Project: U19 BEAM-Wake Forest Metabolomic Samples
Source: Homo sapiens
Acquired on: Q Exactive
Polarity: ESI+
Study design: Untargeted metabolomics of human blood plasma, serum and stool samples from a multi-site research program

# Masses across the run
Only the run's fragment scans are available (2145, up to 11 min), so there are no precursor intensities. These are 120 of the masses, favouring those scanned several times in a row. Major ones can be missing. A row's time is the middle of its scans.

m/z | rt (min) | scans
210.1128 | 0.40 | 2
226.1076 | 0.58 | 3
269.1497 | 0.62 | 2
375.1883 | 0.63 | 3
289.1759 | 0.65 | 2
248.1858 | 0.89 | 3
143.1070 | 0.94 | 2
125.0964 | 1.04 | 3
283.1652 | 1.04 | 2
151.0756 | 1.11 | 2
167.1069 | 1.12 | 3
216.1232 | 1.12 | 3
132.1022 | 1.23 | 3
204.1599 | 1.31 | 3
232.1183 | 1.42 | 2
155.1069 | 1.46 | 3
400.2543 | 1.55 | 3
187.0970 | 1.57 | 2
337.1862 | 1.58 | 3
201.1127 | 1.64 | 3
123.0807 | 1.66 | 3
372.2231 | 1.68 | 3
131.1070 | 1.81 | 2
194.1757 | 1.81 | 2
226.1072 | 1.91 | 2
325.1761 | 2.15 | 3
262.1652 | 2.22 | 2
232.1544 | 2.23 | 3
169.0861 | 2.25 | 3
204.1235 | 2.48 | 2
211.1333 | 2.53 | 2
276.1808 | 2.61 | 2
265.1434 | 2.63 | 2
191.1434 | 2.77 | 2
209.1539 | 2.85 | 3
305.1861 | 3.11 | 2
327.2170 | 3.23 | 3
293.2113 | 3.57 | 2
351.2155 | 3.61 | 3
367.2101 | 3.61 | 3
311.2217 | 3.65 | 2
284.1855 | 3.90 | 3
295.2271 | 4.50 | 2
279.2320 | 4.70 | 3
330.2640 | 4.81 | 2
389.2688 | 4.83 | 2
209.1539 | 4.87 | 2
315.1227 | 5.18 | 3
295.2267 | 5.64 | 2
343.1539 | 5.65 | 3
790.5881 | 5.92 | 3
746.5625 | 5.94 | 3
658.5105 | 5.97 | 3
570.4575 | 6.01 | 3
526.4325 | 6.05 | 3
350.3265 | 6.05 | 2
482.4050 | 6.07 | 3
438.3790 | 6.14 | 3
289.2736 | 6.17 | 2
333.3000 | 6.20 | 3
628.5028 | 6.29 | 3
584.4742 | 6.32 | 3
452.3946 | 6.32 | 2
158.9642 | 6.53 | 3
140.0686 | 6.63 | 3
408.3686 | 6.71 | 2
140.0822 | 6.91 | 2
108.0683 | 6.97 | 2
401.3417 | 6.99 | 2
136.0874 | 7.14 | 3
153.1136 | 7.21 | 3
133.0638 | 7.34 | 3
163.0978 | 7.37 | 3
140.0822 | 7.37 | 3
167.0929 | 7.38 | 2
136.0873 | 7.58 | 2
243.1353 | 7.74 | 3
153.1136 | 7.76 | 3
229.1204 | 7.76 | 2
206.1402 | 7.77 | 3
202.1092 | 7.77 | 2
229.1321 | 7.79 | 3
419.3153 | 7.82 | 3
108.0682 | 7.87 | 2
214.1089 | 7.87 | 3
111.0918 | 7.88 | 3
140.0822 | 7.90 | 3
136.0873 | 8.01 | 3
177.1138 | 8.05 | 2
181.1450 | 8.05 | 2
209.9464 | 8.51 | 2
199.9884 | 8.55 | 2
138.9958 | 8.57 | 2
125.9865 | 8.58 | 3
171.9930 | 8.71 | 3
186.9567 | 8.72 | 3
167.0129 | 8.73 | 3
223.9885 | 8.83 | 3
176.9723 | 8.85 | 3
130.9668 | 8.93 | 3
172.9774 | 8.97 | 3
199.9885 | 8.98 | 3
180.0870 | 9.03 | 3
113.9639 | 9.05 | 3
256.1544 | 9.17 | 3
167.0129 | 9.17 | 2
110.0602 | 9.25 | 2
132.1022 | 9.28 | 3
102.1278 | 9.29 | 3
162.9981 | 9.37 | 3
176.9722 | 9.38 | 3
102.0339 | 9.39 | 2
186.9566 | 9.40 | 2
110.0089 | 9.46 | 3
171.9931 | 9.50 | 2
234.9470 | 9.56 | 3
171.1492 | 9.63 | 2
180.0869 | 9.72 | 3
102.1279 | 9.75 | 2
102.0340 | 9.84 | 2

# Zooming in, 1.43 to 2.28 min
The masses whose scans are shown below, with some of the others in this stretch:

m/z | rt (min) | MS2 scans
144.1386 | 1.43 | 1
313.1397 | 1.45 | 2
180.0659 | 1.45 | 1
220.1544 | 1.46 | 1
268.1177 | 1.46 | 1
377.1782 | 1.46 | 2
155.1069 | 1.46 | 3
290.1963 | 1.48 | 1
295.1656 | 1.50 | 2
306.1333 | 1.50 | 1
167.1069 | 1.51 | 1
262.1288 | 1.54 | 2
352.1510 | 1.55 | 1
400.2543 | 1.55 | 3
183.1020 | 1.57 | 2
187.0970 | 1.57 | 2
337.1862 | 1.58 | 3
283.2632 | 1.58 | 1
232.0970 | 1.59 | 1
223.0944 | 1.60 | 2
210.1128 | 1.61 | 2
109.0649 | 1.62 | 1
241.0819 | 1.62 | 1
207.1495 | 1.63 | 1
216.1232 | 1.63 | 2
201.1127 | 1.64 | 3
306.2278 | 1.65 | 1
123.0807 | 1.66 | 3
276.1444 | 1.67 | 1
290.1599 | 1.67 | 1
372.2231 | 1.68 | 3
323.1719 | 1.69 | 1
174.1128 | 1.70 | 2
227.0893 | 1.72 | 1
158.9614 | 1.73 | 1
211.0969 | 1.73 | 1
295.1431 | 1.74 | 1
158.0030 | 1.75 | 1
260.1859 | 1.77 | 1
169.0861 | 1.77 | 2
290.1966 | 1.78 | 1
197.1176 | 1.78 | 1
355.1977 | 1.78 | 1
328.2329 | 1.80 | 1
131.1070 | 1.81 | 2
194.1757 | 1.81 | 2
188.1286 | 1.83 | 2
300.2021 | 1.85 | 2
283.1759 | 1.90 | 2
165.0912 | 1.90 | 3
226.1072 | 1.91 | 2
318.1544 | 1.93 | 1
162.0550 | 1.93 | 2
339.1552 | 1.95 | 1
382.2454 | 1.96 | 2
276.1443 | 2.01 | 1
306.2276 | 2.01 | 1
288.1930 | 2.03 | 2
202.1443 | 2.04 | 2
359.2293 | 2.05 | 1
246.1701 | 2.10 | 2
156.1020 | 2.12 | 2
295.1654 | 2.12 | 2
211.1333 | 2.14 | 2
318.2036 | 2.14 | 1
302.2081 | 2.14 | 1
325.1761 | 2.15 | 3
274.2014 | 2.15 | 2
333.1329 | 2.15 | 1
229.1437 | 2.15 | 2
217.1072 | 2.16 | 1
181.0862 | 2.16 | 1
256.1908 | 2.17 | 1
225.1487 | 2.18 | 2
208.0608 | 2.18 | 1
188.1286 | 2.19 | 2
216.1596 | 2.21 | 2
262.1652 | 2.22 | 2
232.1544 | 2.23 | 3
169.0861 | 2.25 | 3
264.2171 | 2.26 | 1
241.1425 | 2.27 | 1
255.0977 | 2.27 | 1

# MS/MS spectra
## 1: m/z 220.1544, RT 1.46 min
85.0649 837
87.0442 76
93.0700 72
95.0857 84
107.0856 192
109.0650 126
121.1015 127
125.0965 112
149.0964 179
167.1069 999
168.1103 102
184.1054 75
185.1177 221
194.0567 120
Ion C10H22NO4+, likely [M+NH4]+ of C10H18O4; structure open. (p = 0.98).
Peak formulas, by exact mass:
  185.1177 C10H17O3+ (H2O + NH3 lost)
  167.1069 C10H15O2+ (2 H2O + NH3 lost)
  149.0964 C10H13O+
  125.0965 C8H13O+
  121.1015 C9H13+
  109.0650 C7H9O+
  107.0856 C8H11+
  95.0857 C7H11+
  93.0700 C7H9+
  87.0442 C4H7O2+
  85.0649 C5H9O+

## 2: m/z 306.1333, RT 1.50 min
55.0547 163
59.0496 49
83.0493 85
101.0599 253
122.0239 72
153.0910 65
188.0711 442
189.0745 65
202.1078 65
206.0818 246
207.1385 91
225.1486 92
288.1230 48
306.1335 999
Best ion formula, uncertain: C16H20NO5+. (p = 0.74).
Peak formulas, by exact mass:
  306.1335 precursor
  288.1230 C16H18NO4+ (H2O lost)
  207.1385 C13H19O2+ (C3HNO3 lost)
  206.0818 C11H12NO3+
  202.1078 C9H16NO4+
  188.0711 C11H10NO2+
  153.0910 C9H13O2+
  122.0239 C6H4NO2+
  101.0599 C5H9O2+
  83.0493 C5H7O+
  59.0496 C3H7O+
  55.0547 C4H7+

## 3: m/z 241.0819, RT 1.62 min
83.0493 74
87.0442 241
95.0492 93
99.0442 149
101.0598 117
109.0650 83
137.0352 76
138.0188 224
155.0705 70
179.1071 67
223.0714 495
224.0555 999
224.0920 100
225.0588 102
The ion is C10H13N2O5+. (p = 0.99).
Peak formulas, by exact mass:
  224.0555 C10H10NO5+ (NH3 lost)
  223.0714 C10H11N2O4+ (H2O lost)
  155.0705 C8H11O3+ (C2H2N2O2 lost)
  138.0188 C6H4NO3+
  137.0352 C6H5N2O2+
  109.0650 C7H9O+
  101.0598 C5H9O2+
  99.0442 C5H7O2+
  95.0492 C6H7O+
  87.0442 C4H7O2+
  83.0493 C5H7O+

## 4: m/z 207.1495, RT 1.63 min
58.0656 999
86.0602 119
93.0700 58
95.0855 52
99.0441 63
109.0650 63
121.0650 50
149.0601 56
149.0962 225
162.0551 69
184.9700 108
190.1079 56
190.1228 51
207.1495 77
Ion C12H19N2O+, likely [M+H]+ of C12H18N2O; structure open. (p = 0.97).
Peak formulas, by exact mass:
  207.1495 precursor
  190.1228 C12H16NO+ (NH3 lost)
  149.0962 C10H13O+ (C2H6N2 lost)
  121.0650 C8H9O+ (C4H10N2 lost)
  109.0650 C7H9O+ (C5H10N2 lost)
  95.0855 C7H11+
  93.0700 C7H9+
  86.0602 C4H8NO+
  58.0656 C3H8N+

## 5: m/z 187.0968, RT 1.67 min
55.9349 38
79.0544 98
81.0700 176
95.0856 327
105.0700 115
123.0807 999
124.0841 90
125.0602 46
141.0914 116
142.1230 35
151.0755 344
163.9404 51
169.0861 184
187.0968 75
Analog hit: Azelaic acid | O=C(O)CCCCCCCC(=O)O | [M+H]+ | delta -2.0157 | -H2. 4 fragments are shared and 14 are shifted. Formula C9H14O4, [M+H]+. Treat the relationship as a lead only.
Peak formulas, by exact mass:
  187.0968 precursor
  169.0861 C9H13O3+ (H2O lost)
  151.0755 C9H11O2+ (2 H2O lost)
  141.0914 C8H13O2+ (CH2O2 lost)
  123.0807 C8H11O+ (CH2O2 + H2O lost)
  105.0700 C8H9+
  95.0856 C7H11+ (C2H4O4 lost)
  81.0700 C6H9+
  79.0544 C6H7+

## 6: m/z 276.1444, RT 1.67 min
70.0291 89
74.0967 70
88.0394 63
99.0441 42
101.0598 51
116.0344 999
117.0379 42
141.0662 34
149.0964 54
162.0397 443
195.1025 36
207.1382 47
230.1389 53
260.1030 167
Ion C12H22NO6+, likely [M+H]+ of C12H21NO6; structure open. (p = 0.85).
Peak formulas, by exact mass:
  230.1389 C11H20NO4+ (CH2O2 lost)
  162.0397 C5H8NO5+
  149.0964 C10H13O+
  116.0344 C4H6NO3+
  101.0598 C5H9O2+
  99.0441 C5H7O2+
  88.0394 C3H6NO2+
  74.0967 C4H12N+
  70.0291 C3H4NO+

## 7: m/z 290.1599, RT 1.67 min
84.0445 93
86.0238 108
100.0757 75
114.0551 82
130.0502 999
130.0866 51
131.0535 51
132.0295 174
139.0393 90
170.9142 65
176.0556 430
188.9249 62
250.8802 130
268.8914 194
Best ion formula, uncertain: C13H24NO6+. (p = 0.56).
Peak formulas, by exact mass:
  176.0556 C6H10NO5+
  139.0393 C7H7O3+
  132.0295 C4H6NO4+
  130.0866 C6H12NO2+
  130.0502 C5H8NO3+
  114.0551 C5H8NO2+
  100.0757 C5H10NO+
  86.0238 C3H4NO2+
  84.0445 C4H6NO+

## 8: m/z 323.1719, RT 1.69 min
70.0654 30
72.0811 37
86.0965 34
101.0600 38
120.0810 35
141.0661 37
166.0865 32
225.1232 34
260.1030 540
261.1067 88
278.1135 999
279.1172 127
Best ion formula, uncertain: C15H23N4O4+. This scan alone may not settle the call. (p = 0.73).
Peak formulas, by exact mass:
  278.1135 C13H16N3O4+ (C2H7N lost)
  260.1030 C13H14N3O3+

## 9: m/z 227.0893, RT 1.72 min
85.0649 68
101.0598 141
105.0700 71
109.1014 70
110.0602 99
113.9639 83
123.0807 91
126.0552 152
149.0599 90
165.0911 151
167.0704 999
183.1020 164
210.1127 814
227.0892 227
The ion is C9H16NaO5+. This ion alone may not settle the call.

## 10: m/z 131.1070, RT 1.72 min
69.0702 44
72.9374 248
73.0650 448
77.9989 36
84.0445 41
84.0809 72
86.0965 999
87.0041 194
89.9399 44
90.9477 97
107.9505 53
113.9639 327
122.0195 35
Fragments with one fitting formula: 86.0965 C5H12N+, 84.0809 C5H10N+, 73.0650 C4H9O+. Commonly read as 86.0965 (leucine or isoleucine immonium), though other structures fit.

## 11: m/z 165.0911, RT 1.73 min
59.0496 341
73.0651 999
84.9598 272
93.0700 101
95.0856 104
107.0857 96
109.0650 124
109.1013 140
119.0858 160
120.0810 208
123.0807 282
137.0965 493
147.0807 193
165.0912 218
The ion is best explained as C10H13O2+.
Peak formulas, by exact mass:
  165.0912 precursor
  147.0807 C10H11O+ (H2O lost)
  137.0965 C9H13O+ (CO lost)
  123.0807 C8H11O+ (C2H2O lost)
  119.0858 C9H11+ (CH2O2 lost)
  109.1013 C8H13+ (C2O2 lost)
  109.0650 C7H9O+ (C3H4O lost)
  107.0857 C8H11+ (C2H2O2 lost)
  95.0856 C7H11+ (C3H2O2 lost)
  93.0700 C7H9+ (C3H4O2 lost)
  73.0651 C4H9O+ (C6H4O lost)
  59.0496 C3H7O+

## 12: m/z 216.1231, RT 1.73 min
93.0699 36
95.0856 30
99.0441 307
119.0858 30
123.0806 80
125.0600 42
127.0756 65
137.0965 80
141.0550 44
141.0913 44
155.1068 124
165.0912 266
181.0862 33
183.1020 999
The ion is C10H18NO4+.

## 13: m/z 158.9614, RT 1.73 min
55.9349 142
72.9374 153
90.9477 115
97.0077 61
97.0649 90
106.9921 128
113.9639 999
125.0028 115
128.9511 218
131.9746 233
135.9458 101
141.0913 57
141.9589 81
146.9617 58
Likely salt cluster ion. (p = 0.80)

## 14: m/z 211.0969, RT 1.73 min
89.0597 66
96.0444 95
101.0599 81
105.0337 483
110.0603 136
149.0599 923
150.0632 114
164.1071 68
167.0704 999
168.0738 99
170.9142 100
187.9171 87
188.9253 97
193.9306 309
Ion C11H15O4+, likely [M+H]+ of C11H14O4; structure open. (p = 0.75).
Peak formulas, by exact mass:
  167.0704 C9H11O3+ (C2H4O lost)
  149.0599 C9H9O2+ (C2H6O2 lost)
  105.0337 C7H5O+
  101.0599 C5H9O2+
  89.0597 C4H9O2+

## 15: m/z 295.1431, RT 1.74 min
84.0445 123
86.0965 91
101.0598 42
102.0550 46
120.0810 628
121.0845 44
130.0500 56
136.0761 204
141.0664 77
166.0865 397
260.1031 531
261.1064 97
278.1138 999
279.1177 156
Fragments with one fitting formula: 141.0664 C6H9N2O2+, 136.0761 C8H10NO+, 130.0500 C5H8NO3+, 120.0810 C8H10N+, 86.0965 C5H12N+, 84.0445 C4H6NO+. Commonly read as 136.0761 (tyrosine immonium), 120.0810 (phenylalanine immonium), though other structures fit.

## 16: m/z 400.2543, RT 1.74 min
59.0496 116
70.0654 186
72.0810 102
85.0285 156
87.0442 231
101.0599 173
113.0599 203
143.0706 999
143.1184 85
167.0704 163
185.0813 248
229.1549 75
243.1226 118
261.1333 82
Best ion formula, uncertain: C17H38NO9+. (p = 0.68).
Peak formulas, by exact mass:
  185.0813 C9H13O4+
  167.0704 C9H11O3+
  143.0706 C7H11O3+
  113.0599 C6H9O2+
  101.0599 C5H9O2+
  87.0442 C4H7O2+
  85.0285 C4H5O2+
  59.0496 C3H7O+

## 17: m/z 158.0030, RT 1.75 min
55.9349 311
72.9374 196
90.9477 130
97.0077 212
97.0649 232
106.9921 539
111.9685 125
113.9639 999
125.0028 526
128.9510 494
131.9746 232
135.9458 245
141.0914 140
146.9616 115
Probably not a sample metabolite as such: iron adduct ion, FeC5H10O2+. (p = 0.97)

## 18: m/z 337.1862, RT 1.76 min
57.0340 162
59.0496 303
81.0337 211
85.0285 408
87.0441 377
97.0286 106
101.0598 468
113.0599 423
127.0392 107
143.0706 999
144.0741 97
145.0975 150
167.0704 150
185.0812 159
Tentative formulas, best first: C15H29O8+, score 0.72. If right, neutral C15H28O8, [M+H]+. If C15H29O8+: assigned ions: 185.0812 C9H13O4+, 167.0704 C9H11O3+, 143.0706 C7H11O3+, 127.0392 C6H7O3+, 113.0599 C6H9O2+, 101.0598 C5H9O2+, 97.0286 C5H5O2+, 87.0441 C4H7O2+, 85.0285 C4H5O2+, 81.0337 C5H5O+, 59.0496 C3H7O+, 57.0340 C3H5O+.

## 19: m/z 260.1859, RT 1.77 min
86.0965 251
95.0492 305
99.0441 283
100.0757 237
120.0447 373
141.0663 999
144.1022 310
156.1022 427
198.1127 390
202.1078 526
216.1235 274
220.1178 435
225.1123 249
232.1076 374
Best ion formula, uncertain: C13H26NO4+. (p = 0.57).
Peak formulas, by exact mass:
  216.1235 C10H18NO4+ (C3H8 lost)
  202.1078 C9H16NO4+ (C4H10 lost)
  198.1127 C10H16NO3+
  156.1022 C8H14NO2+
  144.1022 C7H14NO2+
  120.0447 C7H6NO+
  100.0757 C5H10NO+
  99.0441 C5H7O2+
  95.0492 C6H7O+
  86.0965 C5H12N+

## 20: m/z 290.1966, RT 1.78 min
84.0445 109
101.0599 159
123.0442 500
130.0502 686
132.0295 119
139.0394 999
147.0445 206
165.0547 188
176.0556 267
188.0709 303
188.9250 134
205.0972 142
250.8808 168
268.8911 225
A weak lead: CAR 7:0;O, C14H27NO5, [M+H]+. This scan alone may not settle the call. (p = 0.59).
Peak formulas, by exact mass:
  176.0556 C6H10NO5+
  147.0445 C9H7O2+
  139.0394 C7H7O3+
  132.0295 C4H6NO4+
  130.0502 C5H8NO3+
  123.0442 C7H7O2+
  101.0599 C5H9O2+
  84.0445 C4H6NO+

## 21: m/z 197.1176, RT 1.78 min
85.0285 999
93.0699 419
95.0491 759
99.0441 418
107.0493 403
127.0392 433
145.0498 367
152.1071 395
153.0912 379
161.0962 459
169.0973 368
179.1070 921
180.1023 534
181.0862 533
Neutral losses: H2O to 179.1070, 2 H2O to 161.0962. Fragments with one fitting formula: 169.0973 C8H13N2O2+, 153.0912 C9H13O2+, 152.1071 C9H14NO+, 127.0392 C6H7O3+, 107.0493 C7H7O+, 99.0441 C5H7O2+, 95.0491 C6H7O+, 93.0699 C7H9+, 85.0285 C4H5O2+.

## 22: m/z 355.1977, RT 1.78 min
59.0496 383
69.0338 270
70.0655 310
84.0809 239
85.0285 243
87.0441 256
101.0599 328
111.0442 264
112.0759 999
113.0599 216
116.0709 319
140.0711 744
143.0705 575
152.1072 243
Best ion formula, uncertain: C16H27N4O5+. (p = 0.59).
Peak formulas, by exact mass:
  152.1072 C9H14NO+
  143.0705 C7H11O3+
  140.0711 C7H10NO2+
  116.0709 C5H10NO2+
  113.0599 C6H9O2+
  112.0759 C6H10NO+
  111.0442 C6H7O2+
  101.0599 C5H9O2+
  87.0441 C4H7O2+
  85.0285 C4H5O2+
  84.0809 C5H10N+
  70.0655 C4H8N+
  69.0338 C4H5O+
  59.0496 C3H7O+

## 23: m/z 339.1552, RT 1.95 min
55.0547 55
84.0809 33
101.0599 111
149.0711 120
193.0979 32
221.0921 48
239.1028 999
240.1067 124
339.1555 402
Formula C16H22N2O6 ([M+H]+), rings plus double bonds: 7. No structure assigned.
Peak formulas, by exact mass:
  339.1555 precursor
  239.1028 C11H15N2O4+
  221.0921 C11H13N2O3+
  149.0711 C8H9N2O+
  101.0599 C5H9O2+
  55.0547 C4H7+

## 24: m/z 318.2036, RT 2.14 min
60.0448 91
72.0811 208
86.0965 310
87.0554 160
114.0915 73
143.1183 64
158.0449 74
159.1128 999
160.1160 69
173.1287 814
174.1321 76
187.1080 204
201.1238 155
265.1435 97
Ion C14H28N3O5+, likely [M+H]+ of C14H27N3O5; structure open. (p = 0.97). Class: Carboxylic acids and derivatives.
Peak formulas, by exact mass:
  201.1238 C9H17N2O3+
  187.1080 C8H15N2O3+
  173.1287 C8H17N2O2+
  159.1128 C7H15N2O2+
  158.0449 C6H8NO4+
  143.1183 C7H15N2O+
  114.0915 C6H12NO+
  87.0554 C3H7N2O+
  86.0965 C5H12N+
  72.0811 C4H10N+
  60.0448 C2H6NO+
Candidates for C14H27N3O5 [M+H]+, with the chance of each:
  20% Ser-Val-Ile, CCC(C)C(NC(=O)C(NC(=O)C(N)CO)C(C)C)C(=O)O
  15% Ser-Val-Leu, CC(C)CC(NC(=O)C(NC(=O)C(N)CO)C(C)C)C(=O)O
  7% Ser-Leu-Val, CC(C)CC(NC(=O)C(N)CO)C(=O)NC(C(=O)O)C(C)C
  58% other

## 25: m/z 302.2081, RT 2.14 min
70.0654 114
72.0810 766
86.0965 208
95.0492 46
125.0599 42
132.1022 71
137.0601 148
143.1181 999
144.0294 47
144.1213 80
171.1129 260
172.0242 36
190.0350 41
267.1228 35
Ion C14H28N3O4+, likely [M+H]+ of C14H27N3O4; structure open. (p = 0.90).
Peak formulas, by exact mass:
  171.1129 C8H15N2O2+
  144.0294 C5H6NO4+
  143.1181 C7H15N2O+
  137.0601 C8H9O2+
  132.1022 C6H14NO2+
  125.0599 C7H9O2+
  95.0492 C6H7O+
  86.0965 C5H12N+
  72.0810 C4H10N+
  70.0654 C4H8N+
Candidates for C14H27N3O4 [M+H]+, with the chance of each:
  19% Ala-Val-Leu, CC(C)CC(NC(=O)C(NC(=O)C(C)N)C(C)C)C(=O)O
  9% Ala-Val-Ile, CCC(C)C(NC(=O)C(NC(=O)C(C)N)C(C)C)C(=O)O
  72% other

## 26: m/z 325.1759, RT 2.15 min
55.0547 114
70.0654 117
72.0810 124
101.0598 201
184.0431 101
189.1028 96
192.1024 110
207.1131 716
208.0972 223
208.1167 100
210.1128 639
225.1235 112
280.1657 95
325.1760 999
Best ion formula, uncertain: C16H25N2O5+. This ion alone may not settle the call. (p = 0.84).
Peak formulas, by exact mass:
  325.1760 precursor
  225.1235 C11H17N2O3+
  210.1128 C11H16NO3+
  208.0972 C11H14NO3+
  207.1131 C11H15N2O2+
  192.1024 C11H14NO2+
  189.1028 C11H13N2O+
  101.0598 C5H9O2+
  72.0810 C4H10N+
  70.0654 C4H8N+
  55.0547 C4H7+

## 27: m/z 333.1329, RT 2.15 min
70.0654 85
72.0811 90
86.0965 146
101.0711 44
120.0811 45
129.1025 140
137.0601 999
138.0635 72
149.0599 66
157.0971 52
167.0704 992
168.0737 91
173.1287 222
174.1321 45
The ion at 167.0704 would be the monomer if this is a proton-bound dimer. Fragments with one fitting formula: 173.1287 C8H17N2O2+, 157.0971 C7H13N2O2+, 137.0601 C8H9O2+, 129.1025 C6H13N2O+, 86.0965 C5H12N+, 72.0811 C4H10N+, 70.0654 C4H8N+.

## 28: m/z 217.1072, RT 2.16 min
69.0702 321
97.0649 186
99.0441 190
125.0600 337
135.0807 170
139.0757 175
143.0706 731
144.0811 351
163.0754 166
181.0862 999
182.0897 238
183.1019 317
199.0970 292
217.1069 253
Ion C10H17O5+, likely [M+H]+ of C10H16O5; structure open. (p = 0.80).
Peak formulas, by exact mass:
  217.1069 precursor
  199.0970 C10H15O4+ (H2O lost)
  181.0862 C10H13O3+ (2 H2O lost)
  163.0754 C10H11O2+ (3 H2O lost)
  143.0706 C7H11O3+ (C3H6O2 lost)
  139.0757 C8H11O2+ (C2H6O3 lost)
  135.0807 C9H11O+
  125.0600 C7H9O2+ (C3H8O3 lost)
  99.0441 C5H7O2+
  97.0649 C6H9O+
  69.0702 C5H9+

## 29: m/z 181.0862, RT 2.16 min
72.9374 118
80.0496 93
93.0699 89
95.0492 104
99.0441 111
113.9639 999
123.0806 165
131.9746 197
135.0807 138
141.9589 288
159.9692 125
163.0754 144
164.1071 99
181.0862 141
Best ion formula, uncertain: C10H13O3+. Much of the strong signal is not assigned to this ion.

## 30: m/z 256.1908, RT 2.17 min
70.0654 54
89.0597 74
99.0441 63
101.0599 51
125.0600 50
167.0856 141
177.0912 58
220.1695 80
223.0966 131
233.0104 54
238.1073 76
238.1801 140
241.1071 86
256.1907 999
Best ion formula, uncertain: C14H26NO3+. (p = 0.77).
Peak formulas, by exact mass:
  256.1907 precursor
  238.1801 C14H24NO2+ (H2O lost)
  220.1695 C14H22NO+ (2 H2O lost)
  125.0600 C7H9O2+
  101.0599 C5H9O2+
  99.0441 C5H7O2+
  70.0654 C4H8N+

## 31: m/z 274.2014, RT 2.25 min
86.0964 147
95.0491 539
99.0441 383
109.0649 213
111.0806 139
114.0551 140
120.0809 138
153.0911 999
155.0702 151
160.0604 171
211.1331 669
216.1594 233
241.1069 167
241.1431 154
Best ion formula, uncertain: C14H28NO4+. (p = 0.69).
Peak formulas, by exact mass:
  216.1594 C11H22NO3+ (C3H6O lost)
  211.1331 C12H19O3+
  160.0604 C6H10NO4+
  111.0806 C7H11O+
  109.0649 C7H9O+
  99.0441 C5H7O2+
  95.0491 C6H7O+

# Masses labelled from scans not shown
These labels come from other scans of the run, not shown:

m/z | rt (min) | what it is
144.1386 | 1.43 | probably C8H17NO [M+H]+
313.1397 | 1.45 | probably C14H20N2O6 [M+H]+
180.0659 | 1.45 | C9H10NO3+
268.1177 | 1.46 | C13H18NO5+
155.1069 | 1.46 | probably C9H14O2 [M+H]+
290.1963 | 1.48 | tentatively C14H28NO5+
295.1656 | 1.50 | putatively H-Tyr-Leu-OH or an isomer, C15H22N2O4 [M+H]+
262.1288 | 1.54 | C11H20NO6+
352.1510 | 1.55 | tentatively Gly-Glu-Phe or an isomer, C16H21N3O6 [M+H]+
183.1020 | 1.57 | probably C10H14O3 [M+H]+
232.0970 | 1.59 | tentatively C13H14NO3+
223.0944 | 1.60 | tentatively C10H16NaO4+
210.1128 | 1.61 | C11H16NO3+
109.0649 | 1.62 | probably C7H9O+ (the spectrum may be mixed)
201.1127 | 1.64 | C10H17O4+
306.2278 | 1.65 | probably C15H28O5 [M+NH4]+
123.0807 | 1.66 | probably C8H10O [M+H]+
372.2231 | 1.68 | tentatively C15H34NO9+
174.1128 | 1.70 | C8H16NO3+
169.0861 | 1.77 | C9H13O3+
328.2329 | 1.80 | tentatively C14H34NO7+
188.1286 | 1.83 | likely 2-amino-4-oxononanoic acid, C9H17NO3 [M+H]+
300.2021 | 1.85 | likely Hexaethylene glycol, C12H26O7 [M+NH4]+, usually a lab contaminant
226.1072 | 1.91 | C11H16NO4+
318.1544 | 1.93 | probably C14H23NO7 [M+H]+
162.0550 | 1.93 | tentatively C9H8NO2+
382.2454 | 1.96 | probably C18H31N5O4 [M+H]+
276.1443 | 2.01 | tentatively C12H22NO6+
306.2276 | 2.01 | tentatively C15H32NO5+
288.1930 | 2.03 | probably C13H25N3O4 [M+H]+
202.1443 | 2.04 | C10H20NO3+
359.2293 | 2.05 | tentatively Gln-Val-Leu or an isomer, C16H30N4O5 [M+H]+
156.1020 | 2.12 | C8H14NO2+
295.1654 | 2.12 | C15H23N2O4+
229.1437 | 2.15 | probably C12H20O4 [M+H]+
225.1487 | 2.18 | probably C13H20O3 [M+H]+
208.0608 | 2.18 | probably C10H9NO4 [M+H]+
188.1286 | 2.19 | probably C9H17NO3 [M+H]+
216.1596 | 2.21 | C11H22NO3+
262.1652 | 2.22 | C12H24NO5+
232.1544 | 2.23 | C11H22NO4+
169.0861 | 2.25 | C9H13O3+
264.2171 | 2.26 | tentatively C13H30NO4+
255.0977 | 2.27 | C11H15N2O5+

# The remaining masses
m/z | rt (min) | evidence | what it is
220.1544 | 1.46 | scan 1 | probably C10H18O4 [M+NH4]+
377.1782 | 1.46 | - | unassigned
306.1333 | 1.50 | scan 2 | tentatively C16H20NO5+
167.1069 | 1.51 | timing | probably [M+H-2H2O]+ of the molecule that gives 220.1544 (C10H18O4)
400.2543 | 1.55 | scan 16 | tentatively C17H38NO9+
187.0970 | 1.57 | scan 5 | probably C9H14O4 [M+H]+
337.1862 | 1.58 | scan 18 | unassigned
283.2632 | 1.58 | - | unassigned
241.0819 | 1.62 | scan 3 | C10H13N2O5+
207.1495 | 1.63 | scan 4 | probably C12H18N2O [M+H]+
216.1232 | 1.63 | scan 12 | probably C10H18NO4+
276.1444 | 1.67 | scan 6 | probably C12H21NO6 [M+H]+
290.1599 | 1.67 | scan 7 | tentatively C13H24NO6+
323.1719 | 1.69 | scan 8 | tentatively C15H23N4O4+
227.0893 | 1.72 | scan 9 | probably C9H16NaO5+
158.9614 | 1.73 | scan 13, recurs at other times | probably a salt cluster ion (perhaps background, or a peak's tail)
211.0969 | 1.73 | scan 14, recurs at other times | probably C11H14O4 [M+H]+ (perhaps background, or a peak's tail)
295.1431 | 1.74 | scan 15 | unassigned
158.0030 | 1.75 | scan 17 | probably an iron adduct ion
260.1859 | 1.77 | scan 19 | tentatively C13H26NO4+
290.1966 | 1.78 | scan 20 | tentatively CAR 7:0;O, C14H27NO5 [M+H]+
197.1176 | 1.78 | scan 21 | unassigned
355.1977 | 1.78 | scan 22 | tentatively C16H27N4O5+
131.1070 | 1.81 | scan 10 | unassigned
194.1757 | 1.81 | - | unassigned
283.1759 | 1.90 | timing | probably [M+H]+ of the molecule that gives 300.2021 (likely Hexaethylene glycol), usually a lab contaminant
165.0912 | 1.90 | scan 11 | C10H13O2+
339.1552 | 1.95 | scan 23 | probably C16H22N2O6 [M+H]+
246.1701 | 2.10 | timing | probably [M+NH4]+ of the molecule that gives 229.1437 (C12H20O4)
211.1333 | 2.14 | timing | probably [M+H-H2O]+ of the molecule that gives 229.1437 (C12H20O4)
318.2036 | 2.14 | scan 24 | probably C14H27N3O5 [M+H]+
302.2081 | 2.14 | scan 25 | probably C14H27N3O4 [M+H]+
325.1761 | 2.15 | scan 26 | tentatively C16H25N2O5+
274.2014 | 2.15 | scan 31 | tentatively C14H28NO4+
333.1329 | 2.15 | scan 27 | unassigned
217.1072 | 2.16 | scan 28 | probably C10H16O5 [M+H]+
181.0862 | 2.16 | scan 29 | tentatively C10H13O3+ (the spectrum may be mixed)
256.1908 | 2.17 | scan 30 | tentatively C14H26NO3+
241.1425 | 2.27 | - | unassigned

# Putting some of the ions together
- At 1.46 min, 2 masses probably come from one molecule, C10H18O4: 220.1544 [M+NH4]+ and 167.1069 [M+H-2H2O]+.
- At 1.85 min, 2 masses probably come from one molecule, likely Hexaethylene glycol (C12H26O7), usually a lab contaminant: 300.2021 [M+NH4]+ and 283.1759 [M+H]+.
- At 2.15 min, 3 masses probably come from one molecule, C12H20O4: 229.1437 [M+H]+, 246.1701 [M+NH4]+ and 211.1333 [M+H-H2O]+.